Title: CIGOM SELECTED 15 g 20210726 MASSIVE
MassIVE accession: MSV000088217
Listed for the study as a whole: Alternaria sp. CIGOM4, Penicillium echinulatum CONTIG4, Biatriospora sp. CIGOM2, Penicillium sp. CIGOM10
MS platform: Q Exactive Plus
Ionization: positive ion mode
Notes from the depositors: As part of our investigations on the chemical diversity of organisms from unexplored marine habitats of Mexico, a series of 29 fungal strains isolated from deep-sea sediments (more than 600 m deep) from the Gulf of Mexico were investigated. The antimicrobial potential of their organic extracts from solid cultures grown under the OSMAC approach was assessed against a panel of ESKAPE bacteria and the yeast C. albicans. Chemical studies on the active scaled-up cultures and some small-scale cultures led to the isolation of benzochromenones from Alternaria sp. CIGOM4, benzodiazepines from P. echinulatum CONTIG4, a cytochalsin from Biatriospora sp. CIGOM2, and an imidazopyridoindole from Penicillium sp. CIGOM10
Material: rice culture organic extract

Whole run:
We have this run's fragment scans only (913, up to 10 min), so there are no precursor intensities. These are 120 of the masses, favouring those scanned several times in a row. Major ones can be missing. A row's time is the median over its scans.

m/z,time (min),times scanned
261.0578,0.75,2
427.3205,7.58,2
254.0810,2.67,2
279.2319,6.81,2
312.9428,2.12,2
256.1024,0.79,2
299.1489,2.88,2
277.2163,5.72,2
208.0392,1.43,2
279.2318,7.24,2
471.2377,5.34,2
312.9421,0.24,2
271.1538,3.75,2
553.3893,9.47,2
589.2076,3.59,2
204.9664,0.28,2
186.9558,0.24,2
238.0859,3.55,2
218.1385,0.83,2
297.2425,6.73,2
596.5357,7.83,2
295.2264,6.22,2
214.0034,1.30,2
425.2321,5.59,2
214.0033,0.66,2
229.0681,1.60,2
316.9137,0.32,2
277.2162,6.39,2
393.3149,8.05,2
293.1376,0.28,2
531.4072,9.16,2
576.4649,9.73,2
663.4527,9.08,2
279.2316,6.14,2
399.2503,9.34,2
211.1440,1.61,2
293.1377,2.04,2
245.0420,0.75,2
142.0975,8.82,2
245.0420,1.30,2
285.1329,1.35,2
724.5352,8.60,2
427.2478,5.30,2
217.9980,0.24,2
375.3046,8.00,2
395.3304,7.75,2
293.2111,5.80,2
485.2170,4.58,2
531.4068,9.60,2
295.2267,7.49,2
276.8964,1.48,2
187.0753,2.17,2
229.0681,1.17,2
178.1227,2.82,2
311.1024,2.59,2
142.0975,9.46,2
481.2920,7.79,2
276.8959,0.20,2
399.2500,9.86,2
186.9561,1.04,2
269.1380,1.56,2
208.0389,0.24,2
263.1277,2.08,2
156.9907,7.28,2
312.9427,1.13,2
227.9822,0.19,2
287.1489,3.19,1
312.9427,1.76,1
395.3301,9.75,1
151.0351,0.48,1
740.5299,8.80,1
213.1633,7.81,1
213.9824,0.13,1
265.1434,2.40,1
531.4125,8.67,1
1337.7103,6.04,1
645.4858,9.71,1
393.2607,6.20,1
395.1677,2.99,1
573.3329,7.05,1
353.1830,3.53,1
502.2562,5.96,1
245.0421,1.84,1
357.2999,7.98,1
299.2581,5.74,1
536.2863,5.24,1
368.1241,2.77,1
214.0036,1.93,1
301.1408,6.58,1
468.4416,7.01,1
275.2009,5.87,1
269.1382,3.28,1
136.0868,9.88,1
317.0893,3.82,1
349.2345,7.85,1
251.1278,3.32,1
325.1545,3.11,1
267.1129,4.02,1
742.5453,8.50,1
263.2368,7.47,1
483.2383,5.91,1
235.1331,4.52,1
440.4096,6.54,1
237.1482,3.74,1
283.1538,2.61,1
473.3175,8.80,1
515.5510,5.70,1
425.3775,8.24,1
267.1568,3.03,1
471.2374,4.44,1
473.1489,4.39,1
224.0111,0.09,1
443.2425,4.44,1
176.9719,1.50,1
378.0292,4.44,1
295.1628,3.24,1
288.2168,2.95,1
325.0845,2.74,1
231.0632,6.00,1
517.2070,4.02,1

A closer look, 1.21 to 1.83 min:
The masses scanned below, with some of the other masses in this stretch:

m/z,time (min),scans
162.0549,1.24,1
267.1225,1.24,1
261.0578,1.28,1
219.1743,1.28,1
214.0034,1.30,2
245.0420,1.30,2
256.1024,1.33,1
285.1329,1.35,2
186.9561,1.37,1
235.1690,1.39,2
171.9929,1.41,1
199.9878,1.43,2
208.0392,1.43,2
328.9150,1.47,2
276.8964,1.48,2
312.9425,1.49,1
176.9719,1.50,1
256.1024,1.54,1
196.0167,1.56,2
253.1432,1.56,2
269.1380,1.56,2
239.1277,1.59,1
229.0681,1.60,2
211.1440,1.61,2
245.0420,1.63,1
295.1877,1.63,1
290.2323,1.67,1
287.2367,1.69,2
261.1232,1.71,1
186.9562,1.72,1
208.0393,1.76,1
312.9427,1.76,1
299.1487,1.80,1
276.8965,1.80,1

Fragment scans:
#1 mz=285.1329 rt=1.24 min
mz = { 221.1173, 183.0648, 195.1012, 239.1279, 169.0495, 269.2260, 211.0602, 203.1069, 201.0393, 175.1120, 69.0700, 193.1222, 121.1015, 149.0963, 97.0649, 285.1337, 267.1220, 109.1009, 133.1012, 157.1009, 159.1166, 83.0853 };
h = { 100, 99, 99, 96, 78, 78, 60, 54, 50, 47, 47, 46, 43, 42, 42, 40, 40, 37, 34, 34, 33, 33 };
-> Likely formula C14H20O6 ([M+H]+, ion C14H21O6+).
Peak formulas, by exact mass: m/z 69.0700 C5H9+; m/z 83.0853 C6H11+; m/z 97.0649 C6H9O+; m/z 109.1009 C8H13+; m/z 121.1015 C9H13+; m/z 133.1012 C10H13+; m/z 149.0963 C10H13O+; m/z 157.1009 C12H13+; m/z 159.1166 C12H15+; m/z 169.0495 C8H9O4+; m/z 175.1120 C12H15O+; m/z 183.0648 C9H11O4+; m/z 193.1222 C12H17O2+ loss of C2H4O4; m/z 195.1012 C11H15O3+ loss of C3H6O3; m/z 201.0393 C8H9O6+ loss of C6H12; m/z 203.1069 C13H15O2+; m/z 211.0602 C10H11O5+ loss of C4H10O; m/z 221.1173 C13H17O3+ loss of CH2O2 + H2O; m/z 239.1279 C13H19O4+ loss of CH2O2; m/z 267.1220 C14H19O5+ loss of H2O; m/z 285.1337 precursor

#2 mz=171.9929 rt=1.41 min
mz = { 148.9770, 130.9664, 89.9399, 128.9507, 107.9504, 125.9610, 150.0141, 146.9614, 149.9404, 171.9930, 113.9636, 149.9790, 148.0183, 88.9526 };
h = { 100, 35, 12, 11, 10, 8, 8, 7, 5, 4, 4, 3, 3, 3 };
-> Reads as inorganic or metal-containing ion.

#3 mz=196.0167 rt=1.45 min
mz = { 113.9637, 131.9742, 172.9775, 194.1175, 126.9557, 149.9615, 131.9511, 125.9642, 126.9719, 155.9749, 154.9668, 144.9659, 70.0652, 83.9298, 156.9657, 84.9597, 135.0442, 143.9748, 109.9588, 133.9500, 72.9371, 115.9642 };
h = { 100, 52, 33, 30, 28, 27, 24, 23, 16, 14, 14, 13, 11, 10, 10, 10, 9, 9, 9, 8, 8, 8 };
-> Reads as inorganic or metal-containing ion.

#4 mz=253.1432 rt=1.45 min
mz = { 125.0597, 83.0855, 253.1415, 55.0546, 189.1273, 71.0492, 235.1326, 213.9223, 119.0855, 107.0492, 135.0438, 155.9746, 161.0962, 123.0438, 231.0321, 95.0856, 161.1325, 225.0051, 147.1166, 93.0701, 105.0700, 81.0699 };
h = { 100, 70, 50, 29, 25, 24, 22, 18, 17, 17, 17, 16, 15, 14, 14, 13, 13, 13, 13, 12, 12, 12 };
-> Likely formula C14H20O4 ([M+H]+, ion C14H21O4+).
Peak formulas, by exact mass: m/z 55.0546 C4H7+; m/z 71.0492 C4H7O+; m/z 81.0699 C6H9+; m/z 83.0855 C6H11+; m/z 93.0701 C7H9+; m/z 95.0856 C7H11+; m/z 105.0700 C8H9+; m/z 107.0492 C7H7O+; m/z 119.0855 C9H11+; m/z 123.0438 C7H7O2+; m/z 125.0597 C7H9O2+; m/z 135.0438 C8H7O2+; m/z 147.1166 C11H15+; m/z 161.0962 C11H13O+ loss of C3H8O3; m/z 161.1325 C12H17+ loss of C2H4O4; m/z 189.1273 C13H17O+ loss of CH2O2 + H2O; m/z 235.1326 C14H19O3+ loss of H2O; m/z 253.1415 precursor

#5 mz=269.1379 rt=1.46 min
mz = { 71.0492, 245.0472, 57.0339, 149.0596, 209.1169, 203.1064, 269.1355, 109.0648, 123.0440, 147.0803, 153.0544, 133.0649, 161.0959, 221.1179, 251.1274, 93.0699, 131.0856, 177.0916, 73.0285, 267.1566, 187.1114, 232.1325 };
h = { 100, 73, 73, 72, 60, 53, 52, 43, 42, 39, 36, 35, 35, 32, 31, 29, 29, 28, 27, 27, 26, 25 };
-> Losses from the precursor: H2O to 251.1274, C2H4O2 to 209.1169. By mass alone: 153.0544 C8H9O3+, 131.0856 C10H11+, 123.0440 C7H7O2+, 109.0648 C7H9O+, 93.0699 C7H9+, 73.0285 C3H5O2+, 71.0492 C4H7O+, 57.0339 C3H5O+. Formula: undetermined. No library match.

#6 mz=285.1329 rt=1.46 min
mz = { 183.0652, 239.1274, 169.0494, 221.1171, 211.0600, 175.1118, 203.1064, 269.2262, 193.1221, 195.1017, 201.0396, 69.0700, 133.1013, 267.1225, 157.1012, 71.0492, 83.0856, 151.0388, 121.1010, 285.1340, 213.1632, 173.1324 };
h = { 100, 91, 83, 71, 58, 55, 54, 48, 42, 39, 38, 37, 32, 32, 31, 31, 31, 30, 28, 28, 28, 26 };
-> Likely formula C14H20O6 ([M+H]+, ion C14H21O6+).
Peak formulas, by exact mass: m/z 69.0700 C5H9+; m/z 71.0492 C4H7O+; m/z 83.0856 C6H11+; m/z 121.1010 C9H13+; m/z 133.1013 C10H13+; m/z 151.0388 C8H7O3+; m/z 157.1012 C12H13+; m/z 169.0494 C8H9O4+; m/z 173.1324 C13H17+; m/z 175.1118 C12H15O+; m/z 183.0652 C9H11O4+; m/z 193.1221 C12H17O2+ loss of C2H4O4; m/z 195.1017 C11H15O3+ loss of C3H6O3; m/z 201.0396 C8H9O6+ loss of C6H12; m/z 203.1064 C13H15O2+; m/z 211.0600 C10H11O5+ loss of C4H10O; m/z 221.1171 C13H17O3+ loss of CH2O2 + H2O; m/z 239.1274 C13H19O4+ loss of CH2O2; m/z 267.1225 C14H19O5+ loss of H2O; m/z 285.1340 precursor

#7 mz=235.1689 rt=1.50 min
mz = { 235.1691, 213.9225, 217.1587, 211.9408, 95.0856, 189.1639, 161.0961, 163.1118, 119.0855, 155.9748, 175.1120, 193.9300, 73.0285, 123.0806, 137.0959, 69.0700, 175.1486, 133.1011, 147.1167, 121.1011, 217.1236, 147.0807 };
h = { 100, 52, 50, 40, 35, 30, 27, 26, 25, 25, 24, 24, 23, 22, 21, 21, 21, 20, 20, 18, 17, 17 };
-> Likely formula C15H22O2 ([M+H]+, ion C15H23O2+).
Peak formulas, by exact mass: m/z 69.0700 C5H9+; m/z 73.0285 C3H5O2+; m/z 95.0856 C7H11+; m/z 119.0855 C9H11+; m/z 121.1011 C9H13+; m/z 123.0806 C8H11O+; m/z 133.1011 C10H13+; m/z 137.0959 C9H13O+ loss of C6H10O; m/z 147.0807 C10H11O+ loss of C5H12O; m/z 147.1167 C11H15+ loss of C4H8O2; m/z 161.0961 C11H13O+ loss of C4H10O; m/z 163.1118 C11H15O+ loss of C4H8O; m/z 175.1120 C12H15O+ loss of C3H8O; m/z 175.1486 C13H19+ loss of C2H4O2; m/z 189.1639 C14H21+ loss of CH2O2; m/z 217.1587 C15H21O+ loss of H2O; m/z 235.1691 precursor

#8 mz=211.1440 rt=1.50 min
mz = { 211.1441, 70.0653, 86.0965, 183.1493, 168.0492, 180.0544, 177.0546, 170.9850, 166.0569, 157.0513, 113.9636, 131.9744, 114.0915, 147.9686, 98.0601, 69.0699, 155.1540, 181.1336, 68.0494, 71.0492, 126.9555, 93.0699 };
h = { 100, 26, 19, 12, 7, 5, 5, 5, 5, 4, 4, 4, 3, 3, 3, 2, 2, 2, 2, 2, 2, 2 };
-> The ion is C11H19N2O2+.
Possible structures for C11H18N2O2 [M+H]+ (probability): Cyclo(proline-leucine), CC(C)CC1NC(=O)C2CCCN2C1=O, p=0.36; none of these, p=0.64
Peak formulas, by exact mass: m/z 68.0494 C4H6N+; m/z 69.0699 C5H9+; m/z 70.0653 C4H8N+; m/z 71.0492 C4H7O+; m/z 86.0965 C5H12N+; m/z 93.0699 C7H9+; m/z 98.0601 C5H8NO+; m/z 114.0915 C6H12NO+ loss of C5H7NO; m/z 155.1540 C9H19N2+ loss of C2O2; m/z 181.1336 C10H17N2O+ loss of CH2O; m/z 183.1493 C10H19N2O+ loss of CO; m/z 211.1441 precursor

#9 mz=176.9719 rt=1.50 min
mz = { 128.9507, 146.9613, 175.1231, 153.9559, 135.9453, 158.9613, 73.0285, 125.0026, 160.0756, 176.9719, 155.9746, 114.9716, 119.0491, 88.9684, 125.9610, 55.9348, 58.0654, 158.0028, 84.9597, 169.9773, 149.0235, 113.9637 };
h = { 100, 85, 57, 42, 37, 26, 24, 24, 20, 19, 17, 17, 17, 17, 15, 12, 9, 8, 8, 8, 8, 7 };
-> Reads as inorganic or metal-containing ion.

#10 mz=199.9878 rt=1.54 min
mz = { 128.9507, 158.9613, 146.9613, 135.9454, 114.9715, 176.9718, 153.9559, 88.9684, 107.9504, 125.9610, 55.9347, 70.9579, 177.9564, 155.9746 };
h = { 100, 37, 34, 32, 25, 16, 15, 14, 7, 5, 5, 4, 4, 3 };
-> Reads as inorganic or metal-containing ion.

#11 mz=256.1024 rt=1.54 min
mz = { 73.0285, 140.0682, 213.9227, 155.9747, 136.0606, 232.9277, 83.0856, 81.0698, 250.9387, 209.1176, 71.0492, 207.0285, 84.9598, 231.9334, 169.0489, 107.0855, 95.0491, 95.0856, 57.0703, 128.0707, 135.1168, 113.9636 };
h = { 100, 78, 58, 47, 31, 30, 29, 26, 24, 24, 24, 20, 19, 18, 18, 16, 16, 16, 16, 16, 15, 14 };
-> Tentative composition C8H18NO8+.

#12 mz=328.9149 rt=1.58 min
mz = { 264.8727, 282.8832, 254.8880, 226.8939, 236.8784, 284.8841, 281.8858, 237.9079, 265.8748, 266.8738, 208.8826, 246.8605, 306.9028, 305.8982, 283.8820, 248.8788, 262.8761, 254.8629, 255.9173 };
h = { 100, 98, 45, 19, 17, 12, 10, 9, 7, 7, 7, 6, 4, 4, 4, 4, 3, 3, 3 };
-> Reads as inorganic or metal-containing ion.

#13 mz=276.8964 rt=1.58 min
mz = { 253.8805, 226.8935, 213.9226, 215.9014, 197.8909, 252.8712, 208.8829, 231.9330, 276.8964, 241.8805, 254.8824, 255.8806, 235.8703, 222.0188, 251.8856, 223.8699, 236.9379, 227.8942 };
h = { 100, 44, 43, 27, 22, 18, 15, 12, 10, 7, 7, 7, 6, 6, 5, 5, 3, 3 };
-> Reads as inorganic or metal-containing ion.

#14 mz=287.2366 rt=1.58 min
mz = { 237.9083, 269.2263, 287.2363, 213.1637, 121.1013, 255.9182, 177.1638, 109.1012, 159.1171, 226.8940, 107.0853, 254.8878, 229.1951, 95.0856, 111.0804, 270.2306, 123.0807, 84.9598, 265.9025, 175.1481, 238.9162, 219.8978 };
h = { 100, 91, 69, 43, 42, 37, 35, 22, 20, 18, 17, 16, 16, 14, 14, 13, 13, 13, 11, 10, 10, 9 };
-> The ion is C20H31O+.
Peak formulas, by exact mass: m/z 95.0856 C7H11+; m/z 107.0853 C8H11+; m/z 109.1012 C8H13+; m/z 111.0804 C7H11O+; m/z 121.1013 C9H13+; m/z 123.0807 C8H11O+; m/z 159.1171 C12H15+; m/z 175.1481 C13H19+; m/z 177.1638 C13H21+; m/z 213.1637 C16H21+ loss of C4H10O; m/z 229.1951 C17H25+ loss of C3H6O; m/z 269.2263 C20H29+ loss of H2O; m/z 287.2363 precursor

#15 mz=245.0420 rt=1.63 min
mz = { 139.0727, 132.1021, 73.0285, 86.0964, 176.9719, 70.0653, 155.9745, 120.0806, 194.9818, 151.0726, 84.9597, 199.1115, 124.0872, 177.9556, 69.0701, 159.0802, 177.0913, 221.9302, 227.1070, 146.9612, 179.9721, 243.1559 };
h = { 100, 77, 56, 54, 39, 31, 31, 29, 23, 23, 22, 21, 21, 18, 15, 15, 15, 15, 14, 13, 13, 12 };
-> By mass alone: 124.0872 C6H10N3+, 73.0285 C3H5O2+, 70.0653 C4H8N+. Formula: undetermined. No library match.

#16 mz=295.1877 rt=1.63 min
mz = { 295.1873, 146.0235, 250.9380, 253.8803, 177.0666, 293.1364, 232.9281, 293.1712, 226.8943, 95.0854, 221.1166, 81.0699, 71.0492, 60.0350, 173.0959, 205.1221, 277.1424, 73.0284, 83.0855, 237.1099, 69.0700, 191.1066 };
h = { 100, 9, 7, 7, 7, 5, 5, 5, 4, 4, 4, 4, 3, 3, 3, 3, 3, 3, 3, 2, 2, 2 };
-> By mass alone: 95.0854 C7H11+, 83.0855 C6H11+, 81.0699 C6H9+, 73.0284 C3H5O2+, 71.0492 C4H7O+, 69.0700 C5H9+. Formula: undetermined. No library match.

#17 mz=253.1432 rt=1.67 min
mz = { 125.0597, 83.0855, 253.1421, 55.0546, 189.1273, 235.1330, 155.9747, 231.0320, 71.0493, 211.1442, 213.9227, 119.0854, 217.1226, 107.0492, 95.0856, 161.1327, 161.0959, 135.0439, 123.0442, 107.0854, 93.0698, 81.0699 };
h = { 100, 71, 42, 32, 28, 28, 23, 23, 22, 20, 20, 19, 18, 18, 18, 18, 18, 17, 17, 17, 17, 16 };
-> Likely formula C14H20O4 ([M+H]+, ion C14H21O4+).
Peak formulas, by exact mass: m/z 55.0546 C4H7+; m/z 71.0493 C4H7O+; m/z 81.0699 C6H9+; m/z 83.0855 C6H11+; m/z 93.0698 C7H9+; m/z 95.0856 C7H11+; m/z 107.0492 C7H7O+; m/z 107.0854 C8H11+; m/z 119.0854 C9H11+; m/z 123.0442 C7H7O2+; m/z 125.0597 C7H9O2+; m/z 135.0439 C8H7O2+; m/z 161.0959 C11H13O+ loss of C3H8O3; m/z 161.1327 C12H17+ loss of C2H4O4; m/z 189.1273 C13H17O+ loss of CH2O2 + H2O; m/z 217.1226 C14H17O2+ loss of 2 H2O; m/z 235.1330 C14H19O3+ loss of H2O; m/z 253.1421 precursor

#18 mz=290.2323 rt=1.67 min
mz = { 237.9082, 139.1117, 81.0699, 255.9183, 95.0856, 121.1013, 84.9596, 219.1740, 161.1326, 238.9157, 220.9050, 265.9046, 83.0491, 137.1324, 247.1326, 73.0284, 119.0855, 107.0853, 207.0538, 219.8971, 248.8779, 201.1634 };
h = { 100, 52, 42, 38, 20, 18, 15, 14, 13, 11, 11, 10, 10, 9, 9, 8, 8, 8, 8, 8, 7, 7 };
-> By mass alone: 83.0491 C5H7O+, 81.0699 C6H9+, 73.0284 C3H5O2+. Formula: undetermined. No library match.

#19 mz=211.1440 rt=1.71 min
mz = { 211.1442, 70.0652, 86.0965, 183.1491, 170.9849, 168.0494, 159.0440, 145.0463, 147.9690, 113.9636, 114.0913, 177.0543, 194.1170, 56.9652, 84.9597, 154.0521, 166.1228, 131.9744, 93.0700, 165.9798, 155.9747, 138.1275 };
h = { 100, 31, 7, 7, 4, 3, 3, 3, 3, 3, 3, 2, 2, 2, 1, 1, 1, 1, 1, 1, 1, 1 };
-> Tentatively Cyclo(proline-leucine), CC(C)CC1NC(=O)C2CCCN2C1=O or a related isomer (C11H18N2O2, [M+H]+). Likely class: Carboxylic acids and derivatives.
Peak formulas, by exact mass: m/z 70.0652 C4H8N+; m/z 86.0965 C5H12N+; m/z 114.0913 C6H12NO+ loss of C5H7NO; m/z 166.1228 C10H16NO+ loss of CH3NO; m/z 183.1491 C10H19N2O+ loss of CO; m/z 194.1170 C11H16NO2+ loss of NH3; m/z 211.1442 precursor

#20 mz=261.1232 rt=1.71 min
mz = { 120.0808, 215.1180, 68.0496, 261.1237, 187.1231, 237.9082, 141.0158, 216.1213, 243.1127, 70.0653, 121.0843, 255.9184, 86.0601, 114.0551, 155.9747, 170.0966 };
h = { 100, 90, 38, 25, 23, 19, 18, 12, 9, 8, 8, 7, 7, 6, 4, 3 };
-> Likely formula C14H16N2O3 ([M+H]+, ion C14H17N2O3+).
Possible structures for C14H16N2O3 [M+H]+ (probability): cyclo(-L-Phe-D-6-Hyp), O=C1C(Cc2ccccc2)N=C(O)C2(O)CCCN12, p=0.16; cyclo(Phe-4-Hyp), O=C1C(Cc2ccccc2)N=C(O)C2CC(O)CN12, p=0.06; O=C(O)C(Cc1ccccc1)NC(=O)C1CC=CN1 (in silico), p=0.05; 3S-hydroxylcyclo(S-Pro-S-Phe), O=C1NC(Cc2ccccc2)C(=O)N2C(O)CCC12, p=0.05; none of these, p=0.68
Peak formulas, by exact mass: m/z 68.0496 C4H6N+; m/z 70.0653 C4H8N+; m/z 86.0601 C4H8NO+; m/z 114.0551 C5H8NO2+; m/z 120.0808 C8H10N+; m/z 187.1231 C12H15N2+ loss of C2H2O3; m/z 215.1180 C13H15N2O+ loss of CH2O2; m/z 243.1127 C14H15N2O2+ loss of H2O; m/z 261.1237 precursor

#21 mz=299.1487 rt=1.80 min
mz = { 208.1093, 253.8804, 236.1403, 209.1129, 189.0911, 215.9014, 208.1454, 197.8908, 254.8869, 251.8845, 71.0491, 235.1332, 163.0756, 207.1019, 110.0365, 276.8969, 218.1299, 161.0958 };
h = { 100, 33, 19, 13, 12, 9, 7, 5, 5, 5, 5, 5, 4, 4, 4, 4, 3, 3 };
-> Tentative composition C15H23O6+.
Peak formulas, by exact mass: m/z 71.0491 C4H7O+; m/z 163.0756 C10H11O2+; m/z 189.0911 C12H13O2+; m/z 207.1019 C12H15O3+ loss of C3H8O3; m/z 208.1093 C12H16O3+•; m/z 235.1332 C14H19O3+ loss of CH2O2 + H2O; m/z 236.1403 C14H20O3+•

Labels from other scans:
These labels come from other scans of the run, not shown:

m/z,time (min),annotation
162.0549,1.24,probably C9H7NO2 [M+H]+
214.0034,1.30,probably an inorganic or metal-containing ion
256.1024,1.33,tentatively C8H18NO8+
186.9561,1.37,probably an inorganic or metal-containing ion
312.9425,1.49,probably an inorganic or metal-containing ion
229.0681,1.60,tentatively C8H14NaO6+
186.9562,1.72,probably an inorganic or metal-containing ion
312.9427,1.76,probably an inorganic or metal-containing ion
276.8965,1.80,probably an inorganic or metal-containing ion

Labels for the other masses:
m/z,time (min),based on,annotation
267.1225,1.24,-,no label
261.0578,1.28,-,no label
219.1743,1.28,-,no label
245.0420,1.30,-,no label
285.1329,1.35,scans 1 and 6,probably C14H20O6 [M+H]+
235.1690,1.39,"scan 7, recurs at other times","probably C15H22O2 [M+H]+ (perhaps background, or a peak's tail)"
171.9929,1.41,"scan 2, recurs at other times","probably an inorganic or metal-containing ion (perhaps background, or a peak's tail)"
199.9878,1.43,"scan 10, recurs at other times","probably an inorganic or metal-containing ion (perhaps background, or a peak's tail)"
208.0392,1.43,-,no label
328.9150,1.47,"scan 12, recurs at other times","probably an inorganic or metal-containing ion (perhaps background, or a peak's tail)"
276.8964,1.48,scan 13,probably an inorganic or metal-containing ion
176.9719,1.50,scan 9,probably an inorganic or metal-containing ion
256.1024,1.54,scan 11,tentatively C8H18NO8+
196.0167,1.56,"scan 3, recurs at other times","probably an inorganic or metal-containing ion (perhaps background, or a peak's tail)"
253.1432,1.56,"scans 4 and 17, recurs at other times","probably C14H20O4 [M+H]+ (perhaps background, or a peak's tail)"
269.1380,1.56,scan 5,no label
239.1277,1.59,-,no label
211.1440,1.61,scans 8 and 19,"tentatively Cyclo(proline-leucine) or an isomer, C11H18N2O2 [M+H]+"
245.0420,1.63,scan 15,no label
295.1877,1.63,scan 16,no label
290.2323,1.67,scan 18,no label
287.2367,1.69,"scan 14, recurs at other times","C20H31O+ (perhaps background, or a peak's tail)"
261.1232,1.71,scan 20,probably C14H16N2O3 [M+H]+
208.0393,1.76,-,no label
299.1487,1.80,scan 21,tentatively C15H23O6+